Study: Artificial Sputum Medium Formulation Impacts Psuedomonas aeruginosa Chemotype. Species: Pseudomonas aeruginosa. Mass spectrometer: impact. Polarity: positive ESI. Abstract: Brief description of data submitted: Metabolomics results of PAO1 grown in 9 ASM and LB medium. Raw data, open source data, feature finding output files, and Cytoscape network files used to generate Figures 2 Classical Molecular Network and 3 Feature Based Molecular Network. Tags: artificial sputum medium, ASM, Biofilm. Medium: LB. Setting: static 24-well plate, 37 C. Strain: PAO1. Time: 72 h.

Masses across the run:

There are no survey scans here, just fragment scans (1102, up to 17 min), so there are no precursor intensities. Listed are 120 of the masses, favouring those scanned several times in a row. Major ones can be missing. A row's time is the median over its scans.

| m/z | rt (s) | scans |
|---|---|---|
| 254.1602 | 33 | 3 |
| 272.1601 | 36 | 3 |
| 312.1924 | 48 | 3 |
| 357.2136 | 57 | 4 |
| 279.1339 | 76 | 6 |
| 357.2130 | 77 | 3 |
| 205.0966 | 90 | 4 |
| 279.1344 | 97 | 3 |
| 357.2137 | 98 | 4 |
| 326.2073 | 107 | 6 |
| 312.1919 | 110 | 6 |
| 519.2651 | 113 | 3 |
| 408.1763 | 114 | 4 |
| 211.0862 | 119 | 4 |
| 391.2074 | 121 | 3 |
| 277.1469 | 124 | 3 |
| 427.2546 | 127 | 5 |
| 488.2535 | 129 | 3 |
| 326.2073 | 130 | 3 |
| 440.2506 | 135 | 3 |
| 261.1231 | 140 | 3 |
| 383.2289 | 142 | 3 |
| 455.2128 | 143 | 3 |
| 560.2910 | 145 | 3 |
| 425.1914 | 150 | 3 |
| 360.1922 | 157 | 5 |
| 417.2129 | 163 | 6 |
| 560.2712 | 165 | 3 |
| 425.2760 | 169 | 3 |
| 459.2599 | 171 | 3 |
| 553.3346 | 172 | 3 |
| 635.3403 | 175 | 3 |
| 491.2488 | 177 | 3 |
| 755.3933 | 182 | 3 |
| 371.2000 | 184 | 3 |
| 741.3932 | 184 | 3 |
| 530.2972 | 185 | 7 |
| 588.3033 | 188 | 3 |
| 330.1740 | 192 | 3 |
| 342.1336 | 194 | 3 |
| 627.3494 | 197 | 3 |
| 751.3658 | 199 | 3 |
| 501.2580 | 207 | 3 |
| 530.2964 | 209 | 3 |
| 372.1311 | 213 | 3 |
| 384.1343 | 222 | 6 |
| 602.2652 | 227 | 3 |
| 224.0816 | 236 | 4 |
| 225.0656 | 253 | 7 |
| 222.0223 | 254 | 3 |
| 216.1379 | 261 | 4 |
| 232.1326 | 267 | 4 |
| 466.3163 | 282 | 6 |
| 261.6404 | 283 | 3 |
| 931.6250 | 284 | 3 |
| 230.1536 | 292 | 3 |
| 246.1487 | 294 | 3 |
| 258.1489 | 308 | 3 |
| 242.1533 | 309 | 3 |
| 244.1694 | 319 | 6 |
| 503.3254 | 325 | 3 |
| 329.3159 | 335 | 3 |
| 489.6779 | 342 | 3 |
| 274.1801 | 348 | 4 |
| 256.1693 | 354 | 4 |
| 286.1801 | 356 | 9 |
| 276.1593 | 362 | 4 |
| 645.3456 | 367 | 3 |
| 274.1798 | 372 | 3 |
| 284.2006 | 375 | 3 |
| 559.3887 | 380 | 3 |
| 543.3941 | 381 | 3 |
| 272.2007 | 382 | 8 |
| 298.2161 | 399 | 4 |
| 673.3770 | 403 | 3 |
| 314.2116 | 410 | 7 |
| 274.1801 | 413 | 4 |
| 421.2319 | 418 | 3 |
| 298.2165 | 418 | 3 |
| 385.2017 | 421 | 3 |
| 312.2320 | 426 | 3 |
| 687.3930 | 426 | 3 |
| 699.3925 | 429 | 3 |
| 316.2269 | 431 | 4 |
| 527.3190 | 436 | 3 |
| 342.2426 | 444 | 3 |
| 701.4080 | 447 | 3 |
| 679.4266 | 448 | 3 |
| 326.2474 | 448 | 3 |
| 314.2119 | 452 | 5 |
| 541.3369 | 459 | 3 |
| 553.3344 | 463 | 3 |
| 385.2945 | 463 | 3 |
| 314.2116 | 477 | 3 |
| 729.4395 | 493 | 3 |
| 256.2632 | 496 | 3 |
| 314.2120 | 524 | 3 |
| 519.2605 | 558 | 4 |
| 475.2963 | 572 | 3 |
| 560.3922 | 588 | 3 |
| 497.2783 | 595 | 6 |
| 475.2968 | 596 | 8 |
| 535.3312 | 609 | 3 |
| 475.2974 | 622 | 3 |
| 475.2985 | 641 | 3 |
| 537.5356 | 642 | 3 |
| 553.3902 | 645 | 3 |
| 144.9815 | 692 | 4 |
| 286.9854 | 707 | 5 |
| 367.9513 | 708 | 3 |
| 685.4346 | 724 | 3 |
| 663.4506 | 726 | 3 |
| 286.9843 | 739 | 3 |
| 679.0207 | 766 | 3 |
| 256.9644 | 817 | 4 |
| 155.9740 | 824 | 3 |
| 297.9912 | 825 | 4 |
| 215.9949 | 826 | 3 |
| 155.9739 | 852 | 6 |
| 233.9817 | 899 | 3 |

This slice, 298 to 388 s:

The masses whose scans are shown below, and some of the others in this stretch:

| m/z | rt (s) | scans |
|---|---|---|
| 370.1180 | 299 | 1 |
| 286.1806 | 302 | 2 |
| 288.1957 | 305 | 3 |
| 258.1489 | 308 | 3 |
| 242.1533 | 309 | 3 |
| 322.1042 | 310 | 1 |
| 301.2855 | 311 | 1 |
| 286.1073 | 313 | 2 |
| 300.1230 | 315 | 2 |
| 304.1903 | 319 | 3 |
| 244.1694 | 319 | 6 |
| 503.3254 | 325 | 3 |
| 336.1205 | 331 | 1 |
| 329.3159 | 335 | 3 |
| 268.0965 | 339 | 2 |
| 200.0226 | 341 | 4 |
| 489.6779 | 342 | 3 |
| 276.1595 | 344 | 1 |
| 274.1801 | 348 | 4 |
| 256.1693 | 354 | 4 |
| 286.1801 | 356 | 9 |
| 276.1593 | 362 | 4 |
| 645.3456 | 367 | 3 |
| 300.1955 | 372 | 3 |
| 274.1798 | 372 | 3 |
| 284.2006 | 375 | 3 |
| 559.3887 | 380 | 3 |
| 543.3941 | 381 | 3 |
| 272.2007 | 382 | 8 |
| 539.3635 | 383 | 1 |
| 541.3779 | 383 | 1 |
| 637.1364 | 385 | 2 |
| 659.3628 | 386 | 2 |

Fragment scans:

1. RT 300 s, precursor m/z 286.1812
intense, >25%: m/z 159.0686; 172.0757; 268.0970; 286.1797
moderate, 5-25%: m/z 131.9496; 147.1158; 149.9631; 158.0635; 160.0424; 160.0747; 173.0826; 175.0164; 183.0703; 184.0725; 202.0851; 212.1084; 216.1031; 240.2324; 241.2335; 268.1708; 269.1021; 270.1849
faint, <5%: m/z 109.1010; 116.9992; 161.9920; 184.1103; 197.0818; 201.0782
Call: Best ion formula, uncertain: C18H24NO2+. A better scan would help confirm this.

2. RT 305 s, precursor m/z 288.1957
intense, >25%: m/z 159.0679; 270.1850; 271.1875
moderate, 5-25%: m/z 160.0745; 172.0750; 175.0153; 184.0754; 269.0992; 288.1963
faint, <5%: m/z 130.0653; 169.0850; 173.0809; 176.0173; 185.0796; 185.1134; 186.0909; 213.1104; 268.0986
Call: The ion is C18H26NO2+. A better scan would help confirm this.
Peaks: 159.0679: C10H9NO+•; 160.0745: C10H10NO+ (loss of C8H16O); 172.0750: C11H10NO+ (loss of C7H16O); 270.1850: C18H24NO+ (loss of H2O); 288.1963: C18H26NO2+ precursor

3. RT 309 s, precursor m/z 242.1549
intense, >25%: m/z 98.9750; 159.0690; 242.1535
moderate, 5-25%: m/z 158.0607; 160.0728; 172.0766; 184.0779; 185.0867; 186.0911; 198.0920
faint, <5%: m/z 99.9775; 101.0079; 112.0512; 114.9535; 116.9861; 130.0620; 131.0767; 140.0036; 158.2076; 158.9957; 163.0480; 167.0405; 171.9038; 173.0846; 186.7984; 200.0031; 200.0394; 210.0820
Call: The ion is C16H20NO+. A better scan would help confirm this. Some main peaks are unassigned, so the spectrum may be mixed.

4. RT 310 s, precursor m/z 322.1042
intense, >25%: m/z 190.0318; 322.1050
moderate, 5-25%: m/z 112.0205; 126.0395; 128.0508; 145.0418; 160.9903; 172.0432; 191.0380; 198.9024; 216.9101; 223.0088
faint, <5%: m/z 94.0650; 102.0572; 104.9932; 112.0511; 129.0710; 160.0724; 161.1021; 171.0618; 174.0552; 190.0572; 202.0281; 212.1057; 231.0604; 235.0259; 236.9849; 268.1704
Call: The ion is C17H17NNaO4+. This ion alone may not settle the call.

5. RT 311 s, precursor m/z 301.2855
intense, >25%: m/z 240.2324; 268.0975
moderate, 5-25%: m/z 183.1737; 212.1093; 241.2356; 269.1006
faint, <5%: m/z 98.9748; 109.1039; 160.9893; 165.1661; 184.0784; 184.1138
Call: Likely formula C17H36N2O2 ([M+H]+, ion C17H37N2O2+). A better scan would help confirm this.
Peaks: 183.1737: C12H23O+ (loss of C5H14N2O); 240.2324: C15H30NO+ (loss of C2H7NO)

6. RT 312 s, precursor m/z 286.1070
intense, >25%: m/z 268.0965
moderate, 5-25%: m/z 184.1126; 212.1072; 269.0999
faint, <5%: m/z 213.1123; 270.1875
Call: [M+H]+ of C16H15NO4, probably Coumarin 343, O=C(O)c1cc2cc3c4c(c2oc1=O)CCCN4CCC3. Class: Coumarins and derivatives.
Chance of each structure for C16H15NO4 [M+H]+: 0.82 Coumarin 343, O=C(O)c1cc2cc3c4c(c2oc1=O)CCCN4CCC3; 0.18 other
Peaks: 184.1126: C13H14N+ (loss of C3H2O4); 212.1072: C14H14NO+ (loss of C2H2O3); 268.0965: C16H14NO3+ (loss of H2O)

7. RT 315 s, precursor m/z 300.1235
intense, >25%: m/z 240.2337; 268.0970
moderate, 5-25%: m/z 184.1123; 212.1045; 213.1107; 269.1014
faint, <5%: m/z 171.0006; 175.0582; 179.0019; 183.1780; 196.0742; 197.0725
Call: Likely formula C17H17NO4 ([M+H]+, ion C17H18NO4+).
Chance of each structure for C17H17NO4 [M+H]+: 0.21 COC(=O)c1cc2cc3c4c(c2oc1=O)CCCN4CCC3 (in silico); 0.79 other
Peaks: 184.1123: C13H14N+ (loss of C4H4O4); 268.0970: C16H14NO3+ (loss of CH4O)

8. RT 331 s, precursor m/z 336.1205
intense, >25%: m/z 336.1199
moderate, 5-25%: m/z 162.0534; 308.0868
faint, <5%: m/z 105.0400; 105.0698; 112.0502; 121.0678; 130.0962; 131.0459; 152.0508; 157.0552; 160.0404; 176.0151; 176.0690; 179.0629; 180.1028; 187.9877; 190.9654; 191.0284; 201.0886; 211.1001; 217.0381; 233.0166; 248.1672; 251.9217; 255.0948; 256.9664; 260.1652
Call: Best ion formula, uncertain: C18H19NNaO4+. A better scan would help confirm this.

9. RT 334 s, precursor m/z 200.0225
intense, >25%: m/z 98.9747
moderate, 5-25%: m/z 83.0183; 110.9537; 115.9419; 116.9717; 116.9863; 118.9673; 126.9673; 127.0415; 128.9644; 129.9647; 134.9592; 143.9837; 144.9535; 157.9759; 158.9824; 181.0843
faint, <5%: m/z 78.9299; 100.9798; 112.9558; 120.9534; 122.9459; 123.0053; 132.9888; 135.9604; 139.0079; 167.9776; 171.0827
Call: Likely inorganic or metal-containing ion.

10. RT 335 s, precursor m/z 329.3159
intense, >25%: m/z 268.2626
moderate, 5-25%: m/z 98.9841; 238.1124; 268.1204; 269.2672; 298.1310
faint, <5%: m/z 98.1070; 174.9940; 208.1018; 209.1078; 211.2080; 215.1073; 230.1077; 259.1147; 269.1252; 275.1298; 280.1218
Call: Tentatively N,N-dimethyl-3-(tetradecanoylamino)propan-1-amine oxide, CCCCCCCCCCCCCC(=O)NCCC[N+](C)(C)[O-] or a related isomer (C19H40N2O2, [M+H]+).
Peaks: 268.2626: C17H34NO+ (loss of C2H7NO)

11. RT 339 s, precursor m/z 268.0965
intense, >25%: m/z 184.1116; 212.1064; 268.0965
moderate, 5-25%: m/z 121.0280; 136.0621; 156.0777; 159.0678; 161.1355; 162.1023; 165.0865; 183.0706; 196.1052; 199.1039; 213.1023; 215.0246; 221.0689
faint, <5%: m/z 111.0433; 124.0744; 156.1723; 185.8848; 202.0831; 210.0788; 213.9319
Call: Likely formula C16H13NO3 ([M+H]+, ion C16H14NO3+).
Chance of each structure: 0.11 Coumarin 343, O=C(O)c1cc2cc3c4c(c2oc1=O)CCCN4CCC3 as [M+H-H2O]+; 0.05 COc1cccc(-c2cc(=O)c3ccccc3o2)c1N as [M+H]+; 0.84 other
Peaks: 111.0433: C6H7O2+ (loss of C10H7NO); 121.0280: C7H5O2+ (loss of C9H9NO); 159.0678: C10H9NO+•; 184.1116: C13H14N+ (loss of C3O3); 212.1064: C14H14NO+ (loss of C2O2); 268.0965: C16H14NO3+ precursor

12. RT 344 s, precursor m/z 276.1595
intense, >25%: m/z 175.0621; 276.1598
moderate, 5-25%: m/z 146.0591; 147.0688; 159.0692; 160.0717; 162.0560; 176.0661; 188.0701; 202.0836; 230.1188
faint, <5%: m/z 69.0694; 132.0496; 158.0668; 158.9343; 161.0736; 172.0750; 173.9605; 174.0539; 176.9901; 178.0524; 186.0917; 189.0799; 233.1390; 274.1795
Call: Likely formula C16H21NO3 ([M+H]+, ion C16H22NO3+). A better scan would help confirm this.
Peaks: 146.0591: C9H8NO+ (loss of C7H14O2); 175.0621: C10H9NO2+•; 186.0917: C12H12NO+ (loss of C4H10O2); 188.0701: C11H10NO2+ (loss of C5H12O); 276.1598: C16H22NO3+ precursor

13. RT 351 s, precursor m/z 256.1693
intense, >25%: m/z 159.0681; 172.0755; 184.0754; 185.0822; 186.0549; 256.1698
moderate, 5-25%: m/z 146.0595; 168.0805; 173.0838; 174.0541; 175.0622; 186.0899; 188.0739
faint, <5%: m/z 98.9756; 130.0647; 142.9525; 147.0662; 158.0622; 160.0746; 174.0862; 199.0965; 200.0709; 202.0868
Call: Formula candidates: C17H22NO+ 0.95. The first would be C17H21NO as [M+H]+. Assuming C17H22NO+: assigned product ions: 184.0754 C12H10NO+, 172.0755 C11H10NO+, 168.0805 C12H10N+, 160.0746 C10H10NO+, 146.0595 C9H8NO+. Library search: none.

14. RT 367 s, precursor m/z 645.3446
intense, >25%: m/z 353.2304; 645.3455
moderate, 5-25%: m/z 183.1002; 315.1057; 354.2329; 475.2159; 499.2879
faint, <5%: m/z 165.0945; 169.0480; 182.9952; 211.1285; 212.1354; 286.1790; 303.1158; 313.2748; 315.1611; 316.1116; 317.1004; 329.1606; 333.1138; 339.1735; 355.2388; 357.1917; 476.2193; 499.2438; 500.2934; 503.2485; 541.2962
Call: Likely formula C30H54O13 ([M+Na]+, ion C30H54NaO13+).
Chance of each structure for C30H54O13 [M+Na]+: 0.39 CCCCCCCC(CC(=O)O)OC(=O)CC(CCCCC)OC1OC(C)C(O)C(O)C1OC1OC(C)C(O)C(O)C1O; 0.05 CCCCCCCC(CC(=O)OC(CCCCC)CC(=O)O)OC1OC(C)C(O)C(O)C1OC1OC(C)C(O)C(O)C1O; 0.56 other
Peaks: 183.1002: C10H15O3+; 333.1138: C12H22NaO9+; 503.2485: C24H39O11+; 645.3455: C30H54NaO13+ precursor

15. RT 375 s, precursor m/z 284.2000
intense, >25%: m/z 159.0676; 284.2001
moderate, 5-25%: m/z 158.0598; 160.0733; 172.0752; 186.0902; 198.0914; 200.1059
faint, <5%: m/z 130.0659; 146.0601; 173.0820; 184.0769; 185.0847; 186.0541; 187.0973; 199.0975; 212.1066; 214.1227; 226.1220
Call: Likely formula C19H25NO ([M+H]+, ion C19H26NO+). Class: Quinolines and derivatives.
Chance of each structure for C19H25NO [M+H]+: 0.10 CCCCCCCC=CCc1cc(=O)c2ccccc2[nH]1 (in silico); 0.90 other
Peaks: 158.0598: C10H8NO+ (loss of C9H18); 159.0676: C10H9NO+•; 172.0752: C11H10NO+ (loss of C8H16); 186.0902: C12H12NO+ (loss of C7H14); 198.0914: C13H12NO+ (loss of C6H14); 200.1059: C13H14NO+ (loss of C6H12); 284.2001: C19H26NO+ precursor

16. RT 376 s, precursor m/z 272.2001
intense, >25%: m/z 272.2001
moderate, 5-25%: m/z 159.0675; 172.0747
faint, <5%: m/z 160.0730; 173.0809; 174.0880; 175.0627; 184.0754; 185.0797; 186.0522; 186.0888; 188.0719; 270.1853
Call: [M+H]+ of C18H25NO; probably 2-Nonylquinolin-4(1h)-One, CCCCCCCCCc1cc(=O)c2ccccc2[nH]1 or a near isomer. Class: Quinolines and derivatives.
Chance of each structure for C18H25NO [M+H]+: 0.32 2-Nonylquinolin-4(1h)-One, CCCCCCCCCc1cc(=O)c2ccccc2[nH]1; 0.04 3-methyl-2-octyl-1H-quinolin-4-one, CCCCCCCCc1[nH]c2ccccc2c(=O)c1C; 0.64 other
Peaks: 159.0675: C10H9NO+•; 172.0747: C11H10NO+ (loss of C7H16); 272.2001: C18H26NO+ precursor

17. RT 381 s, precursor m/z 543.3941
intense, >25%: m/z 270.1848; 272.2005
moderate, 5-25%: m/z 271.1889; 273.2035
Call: Comes out with scan 16, and the two masses fit one molecule, C18H25NO, as [M+H]+ there and [2M+H]+ here. So this ion is probably C36H51N2O2+.
Peaks: 270.1848: C18H24NO+; 272.2005: C18H26NO+

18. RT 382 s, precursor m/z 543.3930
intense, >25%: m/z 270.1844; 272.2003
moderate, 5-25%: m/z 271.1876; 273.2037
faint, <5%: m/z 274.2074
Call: Elutes with scan 16, and the two masses fit one molecule, C18H25NO, as [M+H]+ there and [2M+H]+ here. So this ion is probably C36H51N2O2+.
Peaks: 270.1844: C18H24NO+; 272.2003: C18H26NO+

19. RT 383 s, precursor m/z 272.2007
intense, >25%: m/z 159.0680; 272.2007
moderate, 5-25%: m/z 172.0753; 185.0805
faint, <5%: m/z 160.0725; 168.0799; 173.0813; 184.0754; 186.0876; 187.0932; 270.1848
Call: [M+H]+ of C18H25NO; probably 2-Nonylquinolin-4(1h)-One, CCCCCCCCCc1cc(=O)c2ccccc2[nH]1 or a near isomer. Class: Quinolines and derivatives.
Chance of each structure for C18H25NO [M+H]+: 0.33 2-Nonylquinolin-4(1h)-One, CCCCCCCCCc1cc(=O)c2ccccc2[nH]1; 0.04 3-methyl-2-octyl-1H-quinolin-4-one, CCCCCCCCc1[nH]c2ccccc2c(=O)c1C; 0.63 other
Peaks: 159.0680: C10H9NO+•; 172.0753: C11H10NO+ (loss of C7H16); 272.2007: C18H26NO+ precursor

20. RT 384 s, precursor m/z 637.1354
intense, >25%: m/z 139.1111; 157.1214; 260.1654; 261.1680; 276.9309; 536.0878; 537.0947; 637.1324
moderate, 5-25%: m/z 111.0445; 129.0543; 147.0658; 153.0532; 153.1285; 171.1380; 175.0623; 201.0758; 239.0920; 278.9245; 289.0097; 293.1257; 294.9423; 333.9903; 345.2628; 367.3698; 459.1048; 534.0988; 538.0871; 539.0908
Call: Low-mass fragments fit 171.1380 C10H19O2+, 129.0543 C6H9O3+, 111.0445 C6H7O2+. Formula: undetermined. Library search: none.

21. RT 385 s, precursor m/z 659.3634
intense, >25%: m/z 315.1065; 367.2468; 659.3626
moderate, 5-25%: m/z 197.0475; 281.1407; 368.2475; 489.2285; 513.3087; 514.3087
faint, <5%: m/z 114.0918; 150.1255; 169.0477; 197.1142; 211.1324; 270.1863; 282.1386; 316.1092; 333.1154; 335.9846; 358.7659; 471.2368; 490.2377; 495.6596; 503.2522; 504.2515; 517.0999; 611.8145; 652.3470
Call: Likely formula C31H56O13 ([M+Na]+, ion C31H56NaO13+). A better scan would help confirm this.
Peaks: 169.0477: C6H10NaO4+; 197.1142: C9H18NaO3+; 211.1324: C12H19O3+; 315.1065: C14H19O8+; 333.1154: C12H22NaO9+; 367.2468: C21H35O5+; 489.2285: C21H38NaO11+ (loss of C10H18O2); 659.3626: C31H56NaO13+ precursor

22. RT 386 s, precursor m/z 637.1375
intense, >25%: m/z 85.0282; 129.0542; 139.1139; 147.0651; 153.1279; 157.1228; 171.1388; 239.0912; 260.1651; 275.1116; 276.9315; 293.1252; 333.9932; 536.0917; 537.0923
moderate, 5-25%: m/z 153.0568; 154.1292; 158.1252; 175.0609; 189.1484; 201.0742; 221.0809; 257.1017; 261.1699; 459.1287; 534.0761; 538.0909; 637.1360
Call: Low-mass fragments fit 157.1228 C9H17O2+, 129.0542 C6H9O3+, 85.0282 C4H5O2+. Formula: undetermined. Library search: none.

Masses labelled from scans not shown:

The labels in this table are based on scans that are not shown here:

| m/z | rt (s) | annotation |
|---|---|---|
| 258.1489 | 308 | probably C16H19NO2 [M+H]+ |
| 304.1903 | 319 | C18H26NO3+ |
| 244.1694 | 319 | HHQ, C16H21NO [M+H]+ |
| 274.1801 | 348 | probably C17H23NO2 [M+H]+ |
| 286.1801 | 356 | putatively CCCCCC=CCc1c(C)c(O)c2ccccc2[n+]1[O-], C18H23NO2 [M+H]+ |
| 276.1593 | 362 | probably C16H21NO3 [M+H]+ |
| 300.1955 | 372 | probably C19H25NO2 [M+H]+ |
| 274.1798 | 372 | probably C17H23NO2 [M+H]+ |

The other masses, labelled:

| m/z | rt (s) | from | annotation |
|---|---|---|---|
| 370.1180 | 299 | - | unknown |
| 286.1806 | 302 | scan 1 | tentatively C18H24NO2+ |
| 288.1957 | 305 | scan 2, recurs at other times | probably C18H26NO2+ (perhaps background, or a peak's tail) |
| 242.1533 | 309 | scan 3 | probably C16H20NO+ (the spectrum may be mixed) |
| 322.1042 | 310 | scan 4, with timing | probably [M+Na]+ of the molecule that gives 300.1230 (C17H17NO4) |
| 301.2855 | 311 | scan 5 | probably C17H36N2O2 [M+H]+ |
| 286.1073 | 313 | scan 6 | likely Coumarin 343, C16H15NO4 [M+H]+, usually a lab contaminant |
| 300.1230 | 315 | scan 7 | probably C17H17NO4 [M+H]+ |
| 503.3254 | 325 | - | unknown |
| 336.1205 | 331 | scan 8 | tentatively C18H19NNaO4+ |
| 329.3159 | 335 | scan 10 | tentatively N,N-dimethyl-3-(tetradecanoylamino)propan-1-amine oxide or an isomer, C19H40N2O2 [M+H]+, usually a lab contaminant |
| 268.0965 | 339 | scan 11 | probably C16H13NO3 [M+H]+ |
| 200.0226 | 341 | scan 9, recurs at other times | probably an inorganic or metal-containing ion (perhaps background, or a peak's tail) |
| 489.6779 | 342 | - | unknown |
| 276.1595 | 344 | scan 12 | probably C16H21NO3 [M+H]+ |
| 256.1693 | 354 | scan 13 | unknown |
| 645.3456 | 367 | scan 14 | probably C30H54O13 [M+Na]+ |
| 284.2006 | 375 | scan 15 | probably C19H25NO [M+H]+ |
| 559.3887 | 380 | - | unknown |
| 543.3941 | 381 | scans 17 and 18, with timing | probably [2M+H]+ of the molecule that gives 272.2007 (likely 2-Nonylquinolin-4(1h)-One or an isomer) |
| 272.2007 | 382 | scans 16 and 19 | likely 2-Nonylquinolin-4(1h)-One or an isomer, C18H25NO [M+H]+ |
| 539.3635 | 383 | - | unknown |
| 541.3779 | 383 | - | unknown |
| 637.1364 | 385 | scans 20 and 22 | unknown |
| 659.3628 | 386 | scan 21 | probably C31H56O13 [M+Na]+ |

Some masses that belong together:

- At 315 s, 2 masses probably come from one molecule, C17H17NO4: 300.1230 [M+H]+ and 322.1042 [M+Na]+.
- At 382 s, 2 masses probably come from one molecule, likely 2-Nonylquinolin-4(1h)-One or an isomer (C18H25NO): 272.2007 [M+H]+ and 543.3941 [2M+H]+.